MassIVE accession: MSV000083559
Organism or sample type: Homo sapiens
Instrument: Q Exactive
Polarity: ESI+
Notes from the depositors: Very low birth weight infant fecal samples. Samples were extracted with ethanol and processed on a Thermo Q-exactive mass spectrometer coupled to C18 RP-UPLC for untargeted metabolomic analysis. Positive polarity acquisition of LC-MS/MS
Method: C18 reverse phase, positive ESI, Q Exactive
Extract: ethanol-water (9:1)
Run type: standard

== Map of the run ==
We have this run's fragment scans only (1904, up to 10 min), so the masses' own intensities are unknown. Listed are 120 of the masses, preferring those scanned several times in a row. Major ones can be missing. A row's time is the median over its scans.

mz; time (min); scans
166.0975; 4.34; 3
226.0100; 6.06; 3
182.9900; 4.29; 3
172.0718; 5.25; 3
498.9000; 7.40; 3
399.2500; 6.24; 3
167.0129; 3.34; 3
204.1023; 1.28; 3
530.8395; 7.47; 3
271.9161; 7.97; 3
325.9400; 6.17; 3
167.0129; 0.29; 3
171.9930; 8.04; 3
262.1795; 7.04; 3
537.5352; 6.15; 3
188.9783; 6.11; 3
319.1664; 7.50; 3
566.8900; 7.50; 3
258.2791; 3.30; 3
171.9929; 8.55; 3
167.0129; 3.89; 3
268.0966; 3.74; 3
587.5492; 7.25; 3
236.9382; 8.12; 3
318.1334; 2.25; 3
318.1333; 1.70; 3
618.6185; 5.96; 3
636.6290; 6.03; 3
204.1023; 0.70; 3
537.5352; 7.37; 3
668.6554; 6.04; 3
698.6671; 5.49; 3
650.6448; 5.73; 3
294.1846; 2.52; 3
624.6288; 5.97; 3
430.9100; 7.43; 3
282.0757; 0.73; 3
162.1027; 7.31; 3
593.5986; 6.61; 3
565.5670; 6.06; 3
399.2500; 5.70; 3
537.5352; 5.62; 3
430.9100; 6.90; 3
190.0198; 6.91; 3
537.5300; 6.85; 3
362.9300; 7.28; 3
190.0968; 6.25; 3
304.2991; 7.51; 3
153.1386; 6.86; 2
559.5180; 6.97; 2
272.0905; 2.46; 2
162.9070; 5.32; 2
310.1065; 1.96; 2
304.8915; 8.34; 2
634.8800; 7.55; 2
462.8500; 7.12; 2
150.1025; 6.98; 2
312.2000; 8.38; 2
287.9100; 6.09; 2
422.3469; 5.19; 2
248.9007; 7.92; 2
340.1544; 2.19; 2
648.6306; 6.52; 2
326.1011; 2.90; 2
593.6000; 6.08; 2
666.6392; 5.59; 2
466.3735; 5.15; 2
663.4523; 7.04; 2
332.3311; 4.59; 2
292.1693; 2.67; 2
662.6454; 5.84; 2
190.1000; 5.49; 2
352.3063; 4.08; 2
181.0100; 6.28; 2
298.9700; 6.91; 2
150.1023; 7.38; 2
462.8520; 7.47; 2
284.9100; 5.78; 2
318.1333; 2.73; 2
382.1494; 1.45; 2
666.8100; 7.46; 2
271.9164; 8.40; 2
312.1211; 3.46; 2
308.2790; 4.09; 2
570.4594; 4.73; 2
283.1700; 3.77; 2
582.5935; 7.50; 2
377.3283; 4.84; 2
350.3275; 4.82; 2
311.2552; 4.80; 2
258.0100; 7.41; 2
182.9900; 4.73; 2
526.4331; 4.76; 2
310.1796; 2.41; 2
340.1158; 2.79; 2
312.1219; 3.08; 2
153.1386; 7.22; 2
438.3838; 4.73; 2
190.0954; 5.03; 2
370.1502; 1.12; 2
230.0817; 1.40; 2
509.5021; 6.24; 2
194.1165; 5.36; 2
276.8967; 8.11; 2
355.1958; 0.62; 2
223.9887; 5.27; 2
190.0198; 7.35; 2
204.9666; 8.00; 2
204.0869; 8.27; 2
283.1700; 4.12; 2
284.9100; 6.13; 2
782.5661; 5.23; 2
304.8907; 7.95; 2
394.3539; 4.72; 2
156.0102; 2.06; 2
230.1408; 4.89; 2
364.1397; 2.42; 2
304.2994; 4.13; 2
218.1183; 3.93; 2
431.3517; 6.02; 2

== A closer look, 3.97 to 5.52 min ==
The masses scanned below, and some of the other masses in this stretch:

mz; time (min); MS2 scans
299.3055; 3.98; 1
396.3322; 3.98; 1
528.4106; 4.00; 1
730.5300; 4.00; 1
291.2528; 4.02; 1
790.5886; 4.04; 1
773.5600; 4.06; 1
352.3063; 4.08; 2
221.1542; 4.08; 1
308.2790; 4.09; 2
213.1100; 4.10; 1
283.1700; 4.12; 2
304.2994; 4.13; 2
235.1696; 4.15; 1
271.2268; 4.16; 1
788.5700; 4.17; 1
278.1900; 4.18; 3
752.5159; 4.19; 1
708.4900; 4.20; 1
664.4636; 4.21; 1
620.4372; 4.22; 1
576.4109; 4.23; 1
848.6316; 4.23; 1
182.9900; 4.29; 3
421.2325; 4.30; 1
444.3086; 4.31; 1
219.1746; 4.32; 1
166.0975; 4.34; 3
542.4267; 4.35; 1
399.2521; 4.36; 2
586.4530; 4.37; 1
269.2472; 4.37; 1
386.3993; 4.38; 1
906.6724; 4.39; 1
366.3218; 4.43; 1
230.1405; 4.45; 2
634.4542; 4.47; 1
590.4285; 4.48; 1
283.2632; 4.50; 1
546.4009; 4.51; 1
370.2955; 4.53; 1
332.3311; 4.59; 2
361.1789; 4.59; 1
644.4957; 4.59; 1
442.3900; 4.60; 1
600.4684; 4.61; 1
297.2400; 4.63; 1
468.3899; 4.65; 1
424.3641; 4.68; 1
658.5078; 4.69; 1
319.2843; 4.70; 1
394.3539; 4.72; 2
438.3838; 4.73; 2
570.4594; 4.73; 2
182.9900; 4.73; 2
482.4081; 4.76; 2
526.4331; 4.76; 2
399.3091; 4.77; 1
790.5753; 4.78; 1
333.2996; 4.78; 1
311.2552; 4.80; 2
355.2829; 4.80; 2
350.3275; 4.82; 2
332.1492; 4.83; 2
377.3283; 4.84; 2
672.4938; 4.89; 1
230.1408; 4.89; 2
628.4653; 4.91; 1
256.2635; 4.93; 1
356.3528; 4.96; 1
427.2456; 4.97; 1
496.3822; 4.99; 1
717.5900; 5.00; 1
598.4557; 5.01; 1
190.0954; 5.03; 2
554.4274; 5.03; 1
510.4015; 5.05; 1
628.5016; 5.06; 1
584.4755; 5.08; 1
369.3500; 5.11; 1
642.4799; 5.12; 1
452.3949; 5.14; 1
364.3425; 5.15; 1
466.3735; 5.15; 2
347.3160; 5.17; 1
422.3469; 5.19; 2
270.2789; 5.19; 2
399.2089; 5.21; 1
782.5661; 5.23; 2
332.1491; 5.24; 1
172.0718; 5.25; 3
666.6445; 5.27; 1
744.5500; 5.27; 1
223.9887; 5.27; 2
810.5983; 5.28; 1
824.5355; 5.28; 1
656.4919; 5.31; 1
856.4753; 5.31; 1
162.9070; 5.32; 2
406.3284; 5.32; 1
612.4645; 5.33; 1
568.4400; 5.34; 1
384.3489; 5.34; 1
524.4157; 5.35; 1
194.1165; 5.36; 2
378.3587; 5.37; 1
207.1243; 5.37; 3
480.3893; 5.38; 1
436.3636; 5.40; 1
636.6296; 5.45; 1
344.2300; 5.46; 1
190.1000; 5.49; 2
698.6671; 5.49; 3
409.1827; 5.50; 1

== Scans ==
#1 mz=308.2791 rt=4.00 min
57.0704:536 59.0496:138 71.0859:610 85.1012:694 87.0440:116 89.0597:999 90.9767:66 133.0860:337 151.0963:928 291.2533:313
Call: Ion C16H38NO4+, likely [M+NH4]+ of C16H34O4; structure open. (p = 0.97). Likely class: Organooxygen compounds.
Fragment ions: 291.2533 C16H35O4+ (NH3 lost); 151.0963 C6H15O4+ (C10H23N lost); 87.0440 C4H7O2+; 85.1012 C6H13+; 71.0859 C5H11+; 59.0496 C3H7O+; 57.0704 C4H9+
Structure candidates for C16H34O4 [M+NH4]+, most likely first: 2-[2-(2-decoxyethoxy)ethoxy]ethanol, CCCCCCCCCCOCCOCCOCCO (0.49); 2-[2-[2-(8-methylnonoxy)ethoxy]ethoxy]ethanol, CC(C)CCCCCCCOCCOCCOCCO (0.14); 2-[2-[2-(3-methylnonoxy)ethoxy]ethoxy]ethanol, CCCCCCC(C)CCOCCOCCOCCO (0.06); 2-[2-[2-(7-methylnonoxy)ethoxy]ethoxy]ethanol, CCC(C)CCCCCCOCCOCCOCCO (0.04); none of these (0.27)

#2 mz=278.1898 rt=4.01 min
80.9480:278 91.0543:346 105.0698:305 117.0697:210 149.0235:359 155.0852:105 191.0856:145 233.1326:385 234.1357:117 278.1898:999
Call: Ion formula C20H24N+; adduct and structure open. (p = 1.00). Likely class: Dibenzocycloheptenes.
Fragment ions: 278.1898 precursor; 233.1326 C18H17+ (C2H7N lost); 191.0856 C15H11+ (C5H13N lost); 155.0852 C12H11+ (C8H13N lost); 117.0697 C9H9+ (C11H15N lost); 105.0698 C8H9+ (C12H15N lost); 91.0543 C7H7+ (C13H17N lost)

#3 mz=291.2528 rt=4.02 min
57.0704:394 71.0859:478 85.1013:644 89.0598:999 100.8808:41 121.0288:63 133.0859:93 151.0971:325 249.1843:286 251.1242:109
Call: Appears at about the same time as scan 1, and together they fit one molecule, C16H34O4, as [M+NH4]+ there and [M+H]+ here. Likely 2-[2-(2-decoxyethoxy)ethoxy]ethanol, CCCCCCCCCCOCCOCCOCCO or a close isomer (C16H34O4, [M+H]+). (p = 0.71). Likely class: Organooxygen compounds.
Fragment ions: 151.0971 C6H15O4+ (C10H20 lost); 85.1013 C6H13+; 71.0859 C5H11+; 57.0704 C4H9+

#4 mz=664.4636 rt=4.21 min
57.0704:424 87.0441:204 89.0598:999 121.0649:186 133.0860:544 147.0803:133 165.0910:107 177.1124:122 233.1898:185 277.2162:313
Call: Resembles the [M+NH4]+ spectrum of Nonoxynol-9 (CCCCCCCCCc1ccc(OCCOCCOCCOCCOCCOCCOCCOCCOCCO)cc1, m/z 634.4525); the precursor differs by +CH2O. (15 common, 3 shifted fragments) Ion C34H66NO11+, neutral C34H62O11. Treat the relationship as a lead only.
Fragment ions: 277.2162 C18H29O2+; 177.1124 C8H17O4+; 165.0910 C10H13O2+; 147.0803 C10H11O+; 133.0860 C6H13O3+; 121.0649 C8H9O+; 89.0598 C4H9O2+; 87.0441 C4H7O2+; 57.0704 C4H9+

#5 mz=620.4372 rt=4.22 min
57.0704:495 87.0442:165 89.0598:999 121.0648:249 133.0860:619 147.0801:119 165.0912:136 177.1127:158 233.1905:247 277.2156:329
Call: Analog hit: Nonoxynol-9 | CCCCCCCCCc1ccc(OCCOCCOCCOCCOCCOCCOCCOCCOCCO)cc1 | [M+NH4]+ | delta -14.0157 | -CH2. 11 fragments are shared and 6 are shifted. Formula C32H58O10, [M+NH4]+. Most simply one CH2 fewer (demethylated form or lower homolog), position undetermined. Treat the relationship as a lead only.
Fragment ions: 277.2156 C18H29O2+; 233.1905 C16H25O+; 177.1127 C8H17O4+; 165.0912 C10H13O2+; 147.0801 C10H11O+; 133.0860 C6H13O3+; 121.0648 C8H9O+; 89.0598 C4H9O2+; 87.0442 C4H7O2+; 57.0704 C4H9+

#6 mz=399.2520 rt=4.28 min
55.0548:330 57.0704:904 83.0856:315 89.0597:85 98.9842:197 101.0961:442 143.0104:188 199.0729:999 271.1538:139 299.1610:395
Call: Ion formula C18H40O7P+; adduct and structure open. (p = 1.00). Likely class: Organic phosphoric acids and derivatives.
Fragment ions: 299.1610 C12H28O6P+ (C6H12O lost); 199.0729 C6H16O5P+; 143.0104 C2H8O5P+; 101.0961 C6H13O+; 98.9842 H4O4P+; 89.0597 C4H9O2+; 83.0856 C6H11+; 57.0704 C4H9+; 55.0548 C4H7+

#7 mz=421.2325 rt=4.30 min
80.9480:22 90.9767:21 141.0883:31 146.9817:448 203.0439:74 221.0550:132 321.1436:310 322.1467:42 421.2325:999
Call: Ion C18H39NaO7P+, likely [M+Na]+ of C18H39O7P; structure open. (p = 1.00). Likely class: Organic phosphoric acids and derivatives.
Fragment ions: 421.2325 precursor; 321.1436 C12H27NaO6P+ (C6H12O lost); 221.0550 C6H15NaO5P+; 203.0439 C6H13NaO4P+; 146.9817 C2H5NaO4P+; 141.0883 C6H14NaO2+
Structure candidates for C18H39O7P [M+Na]+, most likely first: Tri(butoxyethyl)phosphate, CCCCOCCOP(=O)(OCCOCCCC)OCCOCCCC (0.17); none of these (0.83)

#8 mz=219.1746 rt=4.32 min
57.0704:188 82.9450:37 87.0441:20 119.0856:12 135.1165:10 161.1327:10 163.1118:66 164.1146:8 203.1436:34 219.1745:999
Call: Ion C15H23O+, likely [M+H]+ of C15H22O; structure open. (p = 0.94).
Fragment ions: 219.1745 precursor; 203.1436 C14H19O+ (CH4 lost); 163.1118 C11H15O+ (C4H8 lost); 161.1327 C12H17+ (C3H6O lost); 135.1165 C10H15+ (C5H8O lost); 119.0856 C9H11+ (C6H12O lost); 57.0704 C4H9+ (C11H14O lost)
Structure candidates, most likely first: 3,5-Di-tert-butylbenzaldehyde, CC(C)(C)c1cc(C=O)cc(C(C)(C)C)c1 as [M+H]+ (0.35); 3,5-Di-tert-butyl-4-hydroxybenzyl alcohol, CC(C)(C)c1cc(CO)cc(C(C)(C)C)c1O as [M+H-H2O]+ (0.08); none of these (0.57)

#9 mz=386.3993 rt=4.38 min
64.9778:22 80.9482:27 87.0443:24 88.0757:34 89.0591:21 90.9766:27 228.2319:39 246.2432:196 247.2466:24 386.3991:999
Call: Ion formula C24H52NO2+; adduct and structure open. (p = 0.97).
Fragment ions: 386.3991 precursor; 246.2432 C14H32NO2+ (C10H20 lost); 228.2319 C14H30NO+ (C10H22O lost); 88.0757 C4H10NO+; 87.0443 C4H7O2+

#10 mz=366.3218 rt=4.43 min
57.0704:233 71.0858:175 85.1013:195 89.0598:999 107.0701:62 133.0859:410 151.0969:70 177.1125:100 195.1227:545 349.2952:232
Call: Ion C19H44NO5+, likely [M+NH4]+ of C19H40O5; structure open. (p = 0.98). Likely class: Organooxygen compounds.
Fragment ions: 349.2952 C19H41O5+ (NH3 lost); 195.1227 C8H19O5+ (C11H25N lost); 151.0969 C6H15O4+; 107.0701 C4H11O3+; 85.1013 C6H13+; 71.0858 C5H11+; 57.0704 C4H9+
Structure candidates for C19H40O5 [M+NH4]+, most likely first: 2-[2-[2-(2-undecoxyethoxy)ethoxy]ethoxy]ethanol, CCCCCCCCCCCOCCOCCOCCOCCO (0.49); none of these (0.51)

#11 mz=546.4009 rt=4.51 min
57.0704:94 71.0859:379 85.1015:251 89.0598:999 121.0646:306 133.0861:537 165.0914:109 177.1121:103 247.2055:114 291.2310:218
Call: Ion C29H56NO8+, likely [M+NH4]+ of C29H52O8; structure open. (p = 0.96). Likely class: Phenol ethers.
Fragment ions: 291.2310 C19H31O2+; 247.2055 C17H27O+; 165.0914 C10H13O2+; 121.0646 C8H9O+; 85.1015 C6H13+; 71.0859 C5H11+; 57.0704 C4H9+
Structure candidates for C29H52O8 [M+NH4]+, most likely first: CCCCCCCCCc1ccc(OCCOCCOCCOCCOCCOCCOCCO)cc1 (0.49); CCCCCCC(C)(C)c1ccc(OCCOCCOCCOCCOCCOCCOCCO)cc1 (0.06); CCC(C)CCC(CC)c1ccc(OCCOCCOCCOCCOCCOCCOCCO)cc1 (0.05); CC(C)CCCCCCc1ccc(OCCOCCOCCOCCOCCOCCOCCO)cc1 (0.03); none of these (0.37)

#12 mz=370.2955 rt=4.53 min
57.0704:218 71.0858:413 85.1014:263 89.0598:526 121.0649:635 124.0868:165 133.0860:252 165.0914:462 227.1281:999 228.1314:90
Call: Ion C21H40NO4+, likely [M+NH4]+ of C21H36O4; structure open. (p = 0.98). Likely class: Phenol ethers.
Fragment ions: 227.1281 C12H19O4+ (C9H21N lost); 165.0914 C10H13O2+; 121.0649 C8H9O+; 85.1014 C6H13+; 71.0858 C5H11+; 57.0704 C4H9+

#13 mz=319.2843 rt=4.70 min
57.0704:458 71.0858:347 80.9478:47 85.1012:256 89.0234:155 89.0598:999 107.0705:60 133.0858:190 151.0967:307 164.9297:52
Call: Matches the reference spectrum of Triethylene Glycol Monododecyl Ether. Formula C18H38O4, ion [M+H]+, structure CCCCCCCCCCCCOCCOCCOCCO. The spectrum does not place double bonds or branches.
Fragment ions: 151.0967 C6H15O4+ (C12H24 lost); 107.0705 C4H11O3+; 85.1012 C6H13+; 71.0858 C5H11+; 57.0704 C4H9+

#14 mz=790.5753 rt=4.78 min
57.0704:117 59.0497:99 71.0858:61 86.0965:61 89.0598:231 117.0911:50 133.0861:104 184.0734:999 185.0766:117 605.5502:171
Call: Level 3: PC O-38:7 | C46H80NO7P | [M+H]+.
Fragment ions: 605.5502 C39H73O4+ (C7H8NO3P lost); 184.0734 C5H15NO4P+; 117.0911 C6H13O2+; 86.0965 C5H12N+; 71.0858 C5H11+; 59.0497 C3H7O+; 57.0704 C4H9+

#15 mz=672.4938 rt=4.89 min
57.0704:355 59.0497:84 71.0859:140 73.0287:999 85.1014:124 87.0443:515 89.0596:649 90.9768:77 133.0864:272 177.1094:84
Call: Ion C33H70NO12+, likely [M+NH4]+ of C33H66O12; structure open. (p = 0.94).
Fragment ions: 133.0864 C6H13O3+; 89.0596 C4H9O2+; 87.0443 C4H7O2+; 85.1014 C6H13+; 73.0287 C3H5O2+; 71.0859 C5H11+; 59.0497 C3H7O+; 57.0704 C4H9+

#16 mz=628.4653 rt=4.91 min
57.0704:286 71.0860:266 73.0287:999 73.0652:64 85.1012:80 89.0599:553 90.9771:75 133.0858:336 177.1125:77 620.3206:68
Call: Ion C31H66NO11+, likely [M+NH4]+ of C31H62O11; structure open. (p = 0.98).
Fragment ions: 177.1125 C8H17O4+; 133.0858 C6H13O3+; 89.0599 C4H9O2+; 85.1012 C6H13+; 73.0652 C4H9O+; 73.0287 C3H5O2+; 71.0860 C5H11+; 57.0704 C4H9+

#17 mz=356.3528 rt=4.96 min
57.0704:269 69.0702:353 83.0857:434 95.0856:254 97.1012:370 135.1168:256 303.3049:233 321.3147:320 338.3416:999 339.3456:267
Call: Ion C22H46NO2+, likely [M+H]+ of C22H45NO2; structure open. (p = 0.92). Likely class: Fatty Acyls.
Fragment ions: 338.3416 C22H44NO+ (H2O lost); 321.3147 C22H41O+ (H2O + NH3 lost); 303.3049 C22H39+ (2 H2O + NH3 lost); 135.1168 C10H15+; 97.1012 C7H13+; 95.0856 C7H11+; 83.0857 C6H11+; 69.0702 C5H9+; 57.0704 C4H9+

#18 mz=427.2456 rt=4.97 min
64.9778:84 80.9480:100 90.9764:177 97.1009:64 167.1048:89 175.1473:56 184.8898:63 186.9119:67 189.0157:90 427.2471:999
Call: Tentative composition C24H36NaO5+. This scan alone may not settle the call.

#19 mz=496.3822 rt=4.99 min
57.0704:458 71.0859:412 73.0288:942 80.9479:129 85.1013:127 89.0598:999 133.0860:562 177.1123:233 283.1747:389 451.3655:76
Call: Ion C25H54NO8+, likely [M+NH4]+ of C25H50O8; structure open. (p = 0.93). Likely class: Carboxylic acids and derivatives.
Fragment ions: 451.3655 C24H51O7+ (CH3NO lost); 283.1747 C12H27O7+; 177.1123 C8H17O4+; 133.0860 C6H13O3+; 89.0598 C4H9O2+; 85.1013 C6H13+; 73.0288 C3H5O2+; 71.0859 C5H11+; 57.0704 C4H9+
Structure candidates for C25H50O8 [M+NH4]+, most likely first: CCCCCCCCCCCCOCCOCCOCCOCCOCCOCCOC=O (in silico) (0.18); none of these (0.82)

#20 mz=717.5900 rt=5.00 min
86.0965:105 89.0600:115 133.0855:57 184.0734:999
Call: [M+H]+ of SM 35:1;O2, C40H81N2O6P (rule-based lipid annotation).
Fragment ions: 184.0734 C5H15NO4P+; 86.0965 C5H12N+

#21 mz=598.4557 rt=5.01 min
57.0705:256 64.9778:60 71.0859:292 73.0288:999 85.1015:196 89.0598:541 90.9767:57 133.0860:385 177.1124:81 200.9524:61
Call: Ion C30H64NO10+, likely [M+NH4]+ of C30H60O10; structure open. (p = 0.97). Likely class: Carboxylic acids and derivatives.
Fragment ions: 177.1124 C8H17O4+; 133.0860 C6H13O3+; 89.0598 C4H9O2+; 85.1015 C6H13+; 73.0288 C3H5O2+; 71.0859 C5H11+; 57.0705 C4H9+
Structure candidates for C30H60O10 [M+NH4]+, most likely first: CCCCCCCCCCCCCOCCOCCOCCOCCOCCOCCOCCOCCOC=O (in silico) (0.18); CCCCCCCCCCCCCOCCOCCOCCOCCOCCOCCOCCOCCC(=O)O (0.04); none of these (0.78)

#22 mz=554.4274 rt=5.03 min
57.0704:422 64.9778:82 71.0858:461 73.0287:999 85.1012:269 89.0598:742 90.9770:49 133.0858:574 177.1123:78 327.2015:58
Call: Ion C28H60NO9+, likely [M+NH4]+ of C28H56O9; structure open. (p = 0.98).
Fragment ions: 327.2015 C14H31O8+; 177.1123 C8H17O4+; 133.0858 C6H13O3+; 89.0598 C4H9O2+; 85.1012 C6H13+; 73.0287 C3H5O2+; 71.0858 C5H11+; 57.0704 C4H9+
Structure candidates for C28H56O9 [M+NH4]+, most likely first: CCCCCCCCCCCCCC(=O)OCCOCCOCCOCCOCCOCCOCCO (0.25); none of these (0.75)

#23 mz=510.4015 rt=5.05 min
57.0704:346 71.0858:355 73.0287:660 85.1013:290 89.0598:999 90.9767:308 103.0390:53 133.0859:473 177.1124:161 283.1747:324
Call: Ion C26H56NO8+, likely [M+NH4]+ of C26H52O8; structure open. (p = 0.98). Likely class: Carboxylic acids and derivatives.
Fragment ions: 283.1747 C12H27O7+; 177.1124 C8H17O4+; 133.0859 C6H13O3+; 103.0390 C4H7O3+; 89.0598 C4H9O2+; 85.1013 C6H13+; 73.0287 C3H5O2+; 71.0858 C5H11+; 57.0704 C4H9+
Structure candidates for C26H52O8 [M+NH4]+, most likely first: CCCCCCCCCCCCCOCCOCCOCCOCCOCCOCCOC=O (in silico) (0.05); CCCCCCCCCCCCCC(=O)OCCOCCOCCOCCOCCOCCO (0.05); none of these (0.90)

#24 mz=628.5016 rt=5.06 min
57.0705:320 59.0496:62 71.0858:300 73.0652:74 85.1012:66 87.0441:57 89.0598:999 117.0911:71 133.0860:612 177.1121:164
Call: Ion C32H70NO10+, likely [M+NH4]+ of C32H66O10; structure open. (p = 0.96). Likely class: Organooxygen compounds.
Fragment ions: 177.1121 C8H17O4+; 133.0860 C6H13O3+; 117.0911 C6H13O2+; 89.0598 C4H9O2+; 87.0441 C4H7O2+; 85.1012 C6H13+; 73.0652 C4H9O+; 71.0858 C5H11+; 59.0496 C3H7O+; 57.0705 C4H9+
Structure candidates for C32H66O10 [M+NH4]+, most likely first: CCCCCCCCCCCCCCOCCOCCOCCOCCOCCOCCOCCOCCOCCO (0.50); none of these (0.50)

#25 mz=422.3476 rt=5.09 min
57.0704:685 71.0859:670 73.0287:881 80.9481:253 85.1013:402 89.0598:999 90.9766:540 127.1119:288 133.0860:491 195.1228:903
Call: Ion C22H48NO6+, likely [M+NH4]+ of C22H44O6; structure open. (p = 0.92). Likely class: Carboxylic acids and derivatives.
Fragment ions: 195.1228 C8H19O5+; 127.1119 C8H15O+; 85.1013 C6H13+; 73.0287 C3H5O2+; 71.0859 C5H11+; 57.0704 C4H9+

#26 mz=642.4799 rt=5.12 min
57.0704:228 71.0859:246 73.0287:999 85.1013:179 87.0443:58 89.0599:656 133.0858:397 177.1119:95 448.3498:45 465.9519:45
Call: Ion C32H68NO11+, likely [M+NH4]+ of C32H64O11; structure open. (p = 0.97).
Fragment ions: 177.1119 C8H17O4+; 133.0858 C6H13O3+; 89.0599 C4H9O2+; 87.0443 C4H7O2+; 85.1013 C6H13+; 73.0287 C3H5O2+; 71.0859 C5H11+; 57.0704 C4H9+
Structure candidates for C32H64O11 [M+NH4]+, most likely first: CCCCCCCCCCCCCOCCOCCOCCOCCOCCOCCOCCOCCOCCOC=O (in silico) (0.15); CCCCCCCCCCCCCOCCOCCOCCOCCOCCOCCOCCOCCOCCC(=O)O (0.05); none of these (0.80)

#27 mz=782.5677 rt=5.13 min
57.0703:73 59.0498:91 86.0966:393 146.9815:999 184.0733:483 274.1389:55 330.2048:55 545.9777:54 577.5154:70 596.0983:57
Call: Probably PC 34:1, C42H82NO8P, as [M+Na]+. (p = 0.77).
Fragment ions: 146.9815 C2H5NaO4P+; 86.0966 C5H12N+; 59.0498 C3H7O+; 57.0703 C4H9+

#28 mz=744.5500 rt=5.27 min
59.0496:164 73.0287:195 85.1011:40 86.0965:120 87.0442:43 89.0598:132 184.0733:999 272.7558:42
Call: Ion C41H79NO8P+, likely [M+H]+ of C41H78NO8P; structure open. (p = 0.93). Likely class: Glycerophospholipids.
Fragment ions: 184.0733 C5H15NO4P+; 87.0442 C4H7O2+; 86.0965 C5H12N+; 85.1011 C6H13+; 73.0287 C3H5O2+; 59.0496 C3H7O+

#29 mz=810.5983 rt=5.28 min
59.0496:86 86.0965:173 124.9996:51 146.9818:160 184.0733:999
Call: Ion C46H85NO8P+, likely [M+H]+ of C46H84NO8P; structure open. (p = 0.92). Likely class: Glycerophospholipids.
Fragment ions: 184.0733 C5H15NO4P+; 124.9996 C2H6O4P+; 86.0965 C5H12N+; 59.0496 C3H7O+

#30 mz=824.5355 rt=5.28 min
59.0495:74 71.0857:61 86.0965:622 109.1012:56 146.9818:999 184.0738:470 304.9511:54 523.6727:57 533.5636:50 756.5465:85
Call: By mass alone: 109.1012 C8H13+, 86.0965 C5H12N+, 71.0857 C5H11+, 59.0495 C3H7O+.

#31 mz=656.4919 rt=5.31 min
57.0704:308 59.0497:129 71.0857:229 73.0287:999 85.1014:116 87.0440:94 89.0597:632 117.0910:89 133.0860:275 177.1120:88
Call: Ion C33H70NO11+, likely [M+NH4]+ of C33H66O11; structure open. (p = 0.92).
Fragment ions: 177.1120 C8H17O4+; 133.0860 C6H13O3+; 117.0910 C6H13O2+; 89.0597 C4H9O2+; 87.0440 C4H7O2+; 85.1014 C6H13+; 73.0287 C3H5O2+; 71.0857 C5H11+; 59.0497 C3H7O+; 57.0704 C4H9+
Structure candidates for C33H66O11 [M+NH4]+, most likely first: CCCCCCCCCCCCCOCCOCCOCCOCCOCCOCCOCCOCCOCCC(=O)OC (0.05); CCCCCCCCCCCCCOCCOCCOCCOCCOCCOCCOCCOCCOCCOC(C)=O (0.05); CCCCCCCCCCOCCOCCOCCOCCOCCOCCOCCOCCOCCC(=O)OC(C)(C)C (0.03); none of these (0.87)

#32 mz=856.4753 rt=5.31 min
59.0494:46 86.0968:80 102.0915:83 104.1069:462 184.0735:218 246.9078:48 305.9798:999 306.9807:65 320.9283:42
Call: By mass alone: 104.1069 C5H14NO+, 86.0968 C5H12N+. Commonly read as 104.1069 (choline), though other structures fit.

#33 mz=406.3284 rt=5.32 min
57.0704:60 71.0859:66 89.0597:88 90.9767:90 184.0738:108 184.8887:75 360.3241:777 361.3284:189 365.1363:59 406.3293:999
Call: Ion C23H45NNaO3+, likely [M+Na]+ of C23H45NO3; structure open. Another ion of the same compound would help confirm this. (p = 0.91).
Fragment ions: 406.3293 precursor; 360.3241 C22H43NNaO+ (CH2O2 lost); 71.0859 C5H11+; 57.0704 C4H9+

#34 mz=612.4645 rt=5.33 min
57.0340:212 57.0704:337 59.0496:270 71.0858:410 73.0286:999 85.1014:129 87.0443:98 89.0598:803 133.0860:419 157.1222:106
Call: Ion C31H66NO10+, likely [M+NH4]+ of C31H62O10; structure open. (p = 0.95).
Fragment ions: 157.1222 C9H17O2+; 133.0860 C6H13O3+; 89.0598 C4H9O2+; 87.0443 C4H7O2+; 85.1014 C6H13+; 73.0286 C3H5O2+; 71.0858 C5H11+; 59.0496 C3H7O+; 57.0704 C4H9+; 57.0340 C3H5O+

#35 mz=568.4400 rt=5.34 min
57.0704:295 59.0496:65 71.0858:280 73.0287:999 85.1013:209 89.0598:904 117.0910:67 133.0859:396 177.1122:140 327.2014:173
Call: Ion C29H62NO9+, likely [M+NH4]+ of C29H58O9; structure open. (p = 0.97). Likely class: Carboxylic acids and derivatives.
Fragment ions: 327.2014 C14H31O8+; 177.1122 C8H17O4+; 133.0859 C6H13O3+; 117.0910 C6H13O2+; 89.0598 C4H9O2+; 85.1013 C6H13+; 73.0287 C3H5O2+; 71.0858 C5H11+; 59.0496 C3H7O+; 57.0704 C4H9+

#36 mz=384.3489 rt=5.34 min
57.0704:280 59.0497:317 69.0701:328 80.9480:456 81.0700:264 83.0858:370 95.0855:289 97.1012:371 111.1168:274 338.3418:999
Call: Appears at about the same time as scan 33, and the two masses fit one molecule, C23H45NO3, as [M+Na]+ there and [M+H]+ here. So this ion is probably C23H46NO3+.
Fragment ions: 338.3418 C22H44NO+ (CH2O2 lost); 111.1168 C8H15+; 97.1012 C7H13+; 95.0855 C7H11+; 83.0858 C6H11+; 81.0700 C6H9+; 69.0701 C5H9+; 59.0497 C3H7O+; 57.0704 C4H9+

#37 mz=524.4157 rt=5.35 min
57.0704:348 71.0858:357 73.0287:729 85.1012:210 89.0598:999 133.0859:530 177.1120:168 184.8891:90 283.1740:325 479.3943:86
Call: Ion C27H58NO8+, likely [M+NH4]+ of C27H54O8; structure open. (p = 0.95). Likely class: Carboxylic acids and derivatives.
Fragment ions: 479.3943 C26H55O7+ (CH3NO lost); 283.1740 C12H27O7+; 85.1012 C6H13+; 73.0287 C3H5O2+; 71.0858 C5H11+; 57.0704 C4H9+
Structure candidates for C27H54O8 [M+NH4]+, most likely first: CCCCCCCCCCCCCCOCCOCCOCCOCCOCCOCCOC=O (in silico) (0.14); none of these (0.86)

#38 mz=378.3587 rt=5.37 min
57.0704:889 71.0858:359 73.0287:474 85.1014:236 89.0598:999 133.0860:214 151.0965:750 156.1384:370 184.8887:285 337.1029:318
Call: Ion formula C21H48NO4+; adduct and structure open. (p = 0.99). Likely class: Organooxygen compounds.
Fragment ions: 156.1384 C9H18NO+; 151.0965 C6H15O4+; 85.1014 C6H13+; 73.0287 C3H5O2+; 71.0858 C5H11+; 57.0704 C4H9+

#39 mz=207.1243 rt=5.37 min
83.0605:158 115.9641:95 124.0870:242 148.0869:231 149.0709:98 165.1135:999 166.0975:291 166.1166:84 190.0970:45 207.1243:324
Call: Ion C10H15N4O+, likely [M+H]+ of C10H14N4O; structure open. (p = 0.79).
Fragment ions: 207.1243 precursor; 190.0970 C10H12N3O+ (NH3 lost); 166.0975 C8H12N3O+ (C2H3N lost); 165.1135 C8H13N4+ (C2H2O lost); 149.0709 C8H9N2O+ (C2H6N2 lost); 148.0869 C8H10N3+ (C2H5NO lost); 124.0870 C6H10N3+ (C4H5NO lost); 83.0605 C4H7N2+ (C6H8N2O lost)

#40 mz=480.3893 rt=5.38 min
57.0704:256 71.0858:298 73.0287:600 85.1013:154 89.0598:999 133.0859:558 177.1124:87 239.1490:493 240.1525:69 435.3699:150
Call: Ion C25H54NO7+, likely [M+NH4]+ of C25H50O7; structure open. (p = 0.94). Likely class: Carboxylic acids and derivatives.
Fragment ions: 435.3699 C24H51O6+ (CH3NO lost); 239.1490 C10H23O6+; 85.1013 C6H13+; 73.0287 C3H5O2+; 71.0858 C5H11+; 57.0704 C4H9+
Structure candidates for C25H50O7 [M+NH4]+, most likely first: CCCCCCCCCCCCCCOCCOCCOCCOCCOCCOC=O (in silico) (0.11); CCCCCCCCCCCCCOCCOCCOCCOCCOCCOC(C)=O (0.05); none of these (0.84)

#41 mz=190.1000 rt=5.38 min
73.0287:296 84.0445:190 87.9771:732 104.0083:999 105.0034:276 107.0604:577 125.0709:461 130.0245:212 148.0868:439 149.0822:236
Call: By mass alone: 84.0445 C4H6NO+. Commonly read as 84.0445 (glutamate or glutamine fragment), though other structures fit.

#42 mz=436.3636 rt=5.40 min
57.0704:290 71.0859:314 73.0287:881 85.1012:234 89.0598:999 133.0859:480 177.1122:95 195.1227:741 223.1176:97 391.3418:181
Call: Ion C23H50NO6+, likely [M+NH4]+ of C23H46O6; structure open. (p = 0.90). Likely class: Carboxylic acids and derivatives.
Fragment ions: 391.3418 C22H47O5+ (CH3NO lost); 223.1176 C9H19O6+; 195.1227 C8H19O5+; 85.1012 C6H13+; 73.0287 C3H5O2+; 71.0859 C5H11+; 57.0704 C4H9+
Structure candidates for C23H46O6 [M+NH4]+, most likely first: CCCCCCCCCCCCCCOCCOCCOCCOCCOC=O (in silico) (0.21); none of these (0.79)

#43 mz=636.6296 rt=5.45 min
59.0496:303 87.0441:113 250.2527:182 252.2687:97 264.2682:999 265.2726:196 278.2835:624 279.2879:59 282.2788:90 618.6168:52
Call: ceramide; Cer 41:1;O2; C41H81NO3; [M+H]+. Only the total of carbons and double bonds is known.
Fragment ions: 618.6168 C41H80NO2+ (H2O lost); 282.2788 C18H36NO+; 278.2835 C19H36N+; 264.2682 C18H34N+; 252.2687 C17H34N+; 250.2527 C17H32N+; 87.0441 C4H7O2+; 59.0496 C3H7O+

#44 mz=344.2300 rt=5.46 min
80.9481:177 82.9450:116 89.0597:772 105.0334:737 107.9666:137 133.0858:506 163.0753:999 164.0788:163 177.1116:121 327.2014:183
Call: [M+NH4]+ of C14H30O8, probably heptaethylene glycol, OCCOCCOCCOCCOCCOCCOCCO. (p = 0.87). Likely class: Organooxygen compounds.
Fragment ions: 327.2014 C14H31O8+ (NH3 lost); 177.1116 C8H17O4+ (*CCOCCOCCOCCO); 163.0753 C10H11O2+; 133.0858 C6H13O3+ (*CCOCCOCCO); 105.0334 C7H5O+; 89.0597 C4H9O2+ (*CCOCCO)
Structure candidates for C14H30O8 [M+NH4]+, most likely first: heptaethylene glycol, OCCOCCOCCOCCOCCOCCOCCO (0.87); none of these (0.13)

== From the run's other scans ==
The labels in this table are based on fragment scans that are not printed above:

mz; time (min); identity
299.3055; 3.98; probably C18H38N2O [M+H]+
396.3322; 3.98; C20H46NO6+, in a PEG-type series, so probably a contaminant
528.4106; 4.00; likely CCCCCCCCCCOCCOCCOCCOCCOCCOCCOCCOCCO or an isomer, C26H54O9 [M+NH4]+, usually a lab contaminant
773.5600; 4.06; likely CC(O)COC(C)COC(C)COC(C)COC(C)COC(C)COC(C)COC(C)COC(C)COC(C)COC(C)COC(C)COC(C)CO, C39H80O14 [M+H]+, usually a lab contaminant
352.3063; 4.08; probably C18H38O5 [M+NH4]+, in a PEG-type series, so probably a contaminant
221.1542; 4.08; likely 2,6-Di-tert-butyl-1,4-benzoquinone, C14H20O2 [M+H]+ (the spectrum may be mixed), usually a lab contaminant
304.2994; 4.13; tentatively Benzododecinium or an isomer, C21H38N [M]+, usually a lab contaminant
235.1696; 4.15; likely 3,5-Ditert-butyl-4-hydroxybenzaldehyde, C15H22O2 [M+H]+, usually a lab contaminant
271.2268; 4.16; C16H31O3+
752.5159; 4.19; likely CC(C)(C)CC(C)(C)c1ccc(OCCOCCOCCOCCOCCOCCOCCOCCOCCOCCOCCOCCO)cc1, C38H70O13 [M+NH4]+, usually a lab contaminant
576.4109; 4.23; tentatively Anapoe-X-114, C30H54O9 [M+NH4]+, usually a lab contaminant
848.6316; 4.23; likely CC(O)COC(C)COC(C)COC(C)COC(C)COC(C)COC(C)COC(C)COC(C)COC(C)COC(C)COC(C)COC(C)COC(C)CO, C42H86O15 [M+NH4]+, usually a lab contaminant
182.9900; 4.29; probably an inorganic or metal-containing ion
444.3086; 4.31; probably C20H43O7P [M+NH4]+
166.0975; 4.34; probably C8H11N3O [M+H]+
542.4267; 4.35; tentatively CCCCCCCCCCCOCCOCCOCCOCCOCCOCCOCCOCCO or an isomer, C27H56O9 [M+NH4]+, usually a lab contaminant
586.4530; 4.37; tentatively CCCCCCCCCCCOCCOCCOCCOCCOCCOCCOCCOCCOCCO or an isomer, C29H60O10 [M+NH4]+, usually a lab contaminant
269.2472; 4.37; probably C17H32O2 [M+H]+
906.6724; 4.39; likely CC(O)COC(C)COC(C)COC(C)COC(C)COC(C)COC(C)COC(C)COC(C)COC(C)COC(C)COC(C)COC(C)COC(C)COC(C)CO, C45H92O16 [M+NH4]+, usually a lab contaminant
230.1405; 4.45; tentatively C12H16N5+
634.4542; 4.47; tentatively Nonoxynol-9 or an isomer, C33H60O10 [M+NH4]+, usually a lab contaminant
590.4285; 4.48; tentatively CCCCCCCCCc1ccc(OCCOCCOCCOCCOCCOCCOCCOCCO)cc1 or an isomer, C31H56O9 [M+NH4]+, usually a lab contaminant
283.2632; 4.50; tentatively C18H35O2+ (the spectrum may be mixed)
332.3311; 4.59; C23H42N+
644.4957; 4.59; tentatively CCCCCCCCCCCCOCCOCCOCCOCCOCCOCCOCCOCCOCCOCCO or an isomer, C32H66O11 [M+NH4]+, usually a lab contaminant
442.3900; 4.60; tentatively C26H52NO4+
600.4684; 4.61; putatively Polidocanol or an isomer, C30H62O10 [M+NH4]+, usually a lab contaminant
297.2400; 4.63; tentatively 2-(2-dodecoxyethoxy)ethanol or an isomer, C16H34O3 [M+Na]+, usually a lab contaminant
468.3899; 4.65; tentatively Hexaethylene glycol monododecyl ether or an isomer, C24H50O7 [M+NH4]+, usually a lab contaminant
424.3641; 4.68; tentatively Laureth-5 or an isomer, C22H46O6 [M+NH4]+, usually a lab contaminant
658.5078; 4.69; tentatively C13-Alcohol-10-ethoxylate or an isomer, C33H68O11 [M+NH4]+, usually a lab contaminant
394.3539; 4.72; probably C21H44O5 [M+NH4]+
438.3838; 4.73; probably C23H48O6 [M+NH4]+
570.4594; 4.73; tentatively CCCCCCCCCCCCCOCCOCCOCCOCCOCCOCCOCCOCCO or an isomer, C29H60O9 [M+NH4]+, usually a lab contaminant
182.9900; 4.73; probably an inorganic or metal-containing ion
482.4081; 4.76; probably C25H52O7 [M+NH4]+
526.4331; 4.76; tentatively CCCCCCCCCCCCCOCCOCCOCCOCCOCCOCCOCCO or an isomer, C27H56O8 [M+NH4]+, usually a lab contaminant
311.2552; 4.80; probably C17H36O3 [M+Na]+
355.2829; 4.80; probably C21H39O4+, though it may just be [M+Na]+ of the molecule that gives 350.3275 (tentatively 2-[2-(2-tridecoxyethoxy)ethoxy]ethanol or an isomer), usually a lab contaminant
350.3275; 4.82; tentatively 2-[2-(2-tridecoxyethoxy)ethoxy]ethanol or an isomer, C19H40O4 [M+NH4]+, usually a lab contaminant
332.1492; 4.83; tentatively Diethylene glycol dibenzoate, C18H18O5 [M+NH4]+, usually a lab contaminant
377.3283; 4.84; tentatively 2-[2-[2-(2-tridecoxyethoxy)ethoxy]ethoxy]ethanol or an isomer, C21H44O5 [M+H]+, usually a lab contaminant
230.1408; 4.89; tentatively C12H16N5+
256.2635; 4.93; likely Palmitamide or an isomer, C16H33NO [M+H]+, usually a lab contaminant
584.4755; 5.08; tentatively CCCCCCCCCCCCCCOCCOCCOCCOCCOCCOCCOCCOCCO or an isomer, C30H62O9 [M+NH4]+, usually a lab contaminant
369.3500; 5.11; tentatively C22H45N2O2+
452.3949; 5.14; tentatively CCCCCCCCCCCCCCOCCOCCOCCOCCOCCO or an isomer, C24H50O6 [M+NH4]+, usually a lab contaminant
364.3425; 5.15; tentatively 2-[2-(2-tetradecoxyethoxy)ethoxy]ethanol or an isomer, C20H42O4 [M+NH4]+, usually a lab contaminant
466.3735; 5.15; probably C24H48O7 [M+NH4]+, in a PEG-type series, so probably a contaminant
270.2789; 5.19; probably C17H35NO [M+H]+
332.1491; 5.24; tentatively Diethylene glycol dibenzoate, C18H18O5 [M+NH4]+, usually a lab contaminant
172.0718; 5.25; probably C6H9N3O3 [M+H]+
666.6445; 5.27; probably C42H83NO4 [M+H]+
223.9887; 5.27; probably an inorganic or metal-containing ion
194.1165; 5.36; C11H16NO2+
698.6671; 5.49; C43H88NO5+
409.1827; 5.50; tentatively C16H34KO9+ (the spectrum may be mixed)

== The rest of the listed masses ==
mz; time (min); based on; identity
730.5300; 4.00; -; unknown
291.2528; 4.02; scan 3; likely 2-[2-(2-decoxyethoxy)ethoxy]ethanol or an isomer, C16H34O4 [M+H]+, usually a lab contaminant
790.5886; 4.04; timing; probably [M+NH4]+ of the molecule that gives 773.5600 (C39H80O14), usually a lab contaminant
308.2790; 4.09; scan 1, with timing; probably [M+NH4]+ of the molecule that gives 291.2528 (likely 2-[2-(2-decoxyethoxy)ethoxy]ethanol or an isomer), usually a lab contaminant
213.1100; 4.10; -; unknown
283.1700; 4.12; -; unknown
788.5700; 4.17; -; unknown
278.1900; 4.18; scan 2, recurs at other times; C20H24N+ (perhaps background, or a peak's tail)
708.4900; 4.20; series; probably a PEG-type polymer or detergent, in a series 44.026 Da apart in neutral mass
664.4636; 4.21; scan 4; probably C34H62O11 [M+NH4]+, in a PEG-type series, so probably a contaminant
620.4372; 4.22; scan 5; probably C32H58O10 [M+NH4]+, in a PEG-type series, so probably a contaminant
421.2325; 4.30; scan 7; probably C18H39O7P [M+Na]+
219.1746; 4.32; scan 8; probably C15H22O [M+H]+
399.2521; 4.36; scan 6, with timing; probably [M+H]+ of the molecule that gives 421.2325 (C18H39O7P)
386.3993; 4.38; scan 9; C24H52NO2+
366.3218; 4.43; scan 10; probably C19H40O5 [M+NH4]+
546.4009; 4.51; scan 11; probably C29H52O8 [M+NH4]+, in a PEG-type series, so probably a contaminant
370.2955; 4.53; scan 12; probably C21H36O4 [M+NH4]+, in a PEG-type series, so probably a contaminant
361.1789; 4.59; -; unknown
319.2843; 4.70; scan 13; putatively Triethylene Glycol Monododecyl Ether or an isomer, C18H38O4 [M+H]+, usually a lab contaminant
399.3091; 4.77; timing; probably [M+Na]+ of the molecule that gives 377.3283 (C21H44O5), usually a lab contaminant
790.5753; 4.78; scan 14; PC O-38:7, C46H80NO7P [M+H]+
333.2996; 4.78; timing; probably [M+H]+ of the molecule that gives 350.3275 (tentatively 2-[2-(2-tridecoxyethoxy)ethoxy]ethanol or an isomer), usually a lab contaminant
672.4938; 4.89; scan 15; probably C33H66O12 [M+NH4]+
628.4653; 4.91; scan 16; probably C31H62O11 [M+NH4]+
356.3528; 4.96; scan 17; probably C22H45NO2 [M+H]+
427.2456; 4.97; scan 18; tentatively C24H36NaO5+
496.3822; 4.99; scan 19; probably C25H50O8 [M+NH4]+
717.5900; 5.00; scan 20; SM 35:1;O2, C40H81N2O6P [M+H]+
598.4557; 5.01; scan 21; probably C30H60O10 [M+NH4]+, in a PEG-type series, so probably a contaminant
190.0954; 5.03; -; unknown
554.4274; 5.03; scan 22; probably C28H56O9 [M+NH4]+, in a PEG-type series, so probably a contaminant
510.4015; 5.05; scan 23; probably C26H52O8 [M+NH4]+, in a PEG-type series, so probably a contaminant
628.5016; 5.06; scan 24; probably C32H66O10 [M+NH4]+, in a PEG-type series, so probably a contaminant
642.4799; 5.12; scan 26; probably C32H64O11 [M+NH4]+, in a PEG-type series, so probably a contaminant
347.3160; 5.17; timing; probably [M+H]+ of the molecule that gives 364.3425 (tentatively 2-[2-(2-tetradecoxyethoxy)ethoxy]ethanol or an isomer), usually a lab contaminant
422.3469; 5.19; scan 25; probably C22H44O6 [M+NH4]+, in a PEG-type series, so probably a contaminant
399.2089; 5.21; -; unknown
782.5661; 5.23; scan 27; likely PC 34:1, C42H82NO8P [M+Na]+
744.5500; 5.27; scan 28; probably C41H78NO8P [M+H]+
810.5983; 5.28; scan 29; probably C46H84NO8P [M+H]+
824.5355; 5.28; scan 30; unknown
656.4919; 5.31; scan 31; probably C33H66O11 [M+NH4]+, in a PEG-type series, so probably a contaminant
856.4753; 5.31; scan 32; unknown
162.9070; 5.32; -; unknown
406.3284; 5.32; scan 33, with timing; probably [M+Na]+ of the molecule that gives 384.3489 (C23H45NO3)
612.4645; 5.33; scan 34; probably C31H62O10 [M+NH4]+, in a PEG-type series, so probably a contaminant
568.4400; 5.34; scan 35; probably C29H58O9 [M+NH4]+, in a PEG-type series, so probably a contaminant
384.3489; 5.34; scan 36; probably C23H45NO3 [M+H]+
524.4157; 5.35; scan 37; probably C27H54O8 [M+NH4]+, in a PEG-type series, so probably a contaminant
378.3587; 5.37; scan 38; C21H48NO4+
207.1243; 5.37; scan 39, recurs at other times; probably C10H14N4O [M+H]+ (perhaps background, or a peak's tail)
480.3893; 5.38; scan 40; probably C25H50O7 [M+NH4]+, in a PEG-type series, so probably a contaminant
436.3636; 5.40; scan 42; probably C23H46O6 [M+NH4]+, in a PEG-type series, so probably a contaminant
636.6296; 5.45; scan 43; Cer 41:1;O2, C41H81NO3 [M+H]+
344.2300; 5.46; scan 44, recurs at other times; likely heptaethylene glycol, C14H30O8 [M+NH4]+, usually a lab contaminant (perhaps background, or a peak's tail)
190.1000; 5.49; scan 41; unknown

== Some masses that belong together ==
- At 4.02 min, 2 masses probably come from one molecule, likely 2-[2-(2-decoxyethoxy)ethoxy]ethanol or an isomer (C16H34O4), usually a lab contaminant: 291.2528 [M+H]+ and 308.2790 [M+NH4]+.
- At 4.06 min, 2 masses probably come from one molecule, likely CC(O)COC(C)COC(C)COC(C)COC(C)COC(C)COC(C)COC(C)COC(C)COC(C)COC(C)COC(C)COC(C)CO (C39H80O14), usually a lab contaminant: 773.5600 [M+H]+ and 790.5886 [M+NH4]+.
- At 4.30 min, 2 masses probably come from one molecule, C18H39O7P: 421.2325 [M+Na]+ and 399.2521 [M+H]+.
- At 4.82 min, 2 masses probably come from one molecule, tentatively 2-[2-(2-tridecoxyethoxy)ethoxy]ethanol or an isomer (C19H40O4), usually a lab contaminant: 350.3275 [M+NH4]+ and 333.2996 [M+H]+.
- At 4.84 min, 2 masses probably come from one molecule, tentatively 2-[2-[2-(2-tridecoxyethoxy)ethoxy]ethoxy]ethanol or an isomer (C21H44O5), usually a lab contaminant: 377.3283 [M+H]+ and 399.3091 [M+Na]+.
- At 5.15 min, 2 masses probably come from one molecule, tentatively 2-[2-(2-tetradecoxyethoxy)ethoxy]ethanol or an isomer (C20H42O4), usually a lab contaminant: 364.3425 [M+NH4]+ and 347.3160 [M+H]+.
- At 5.34 min, 2 masses probably come from one molecule, C23H45NO3: 384.3489 [M+H]+ and 406.3284 [M+Na]+.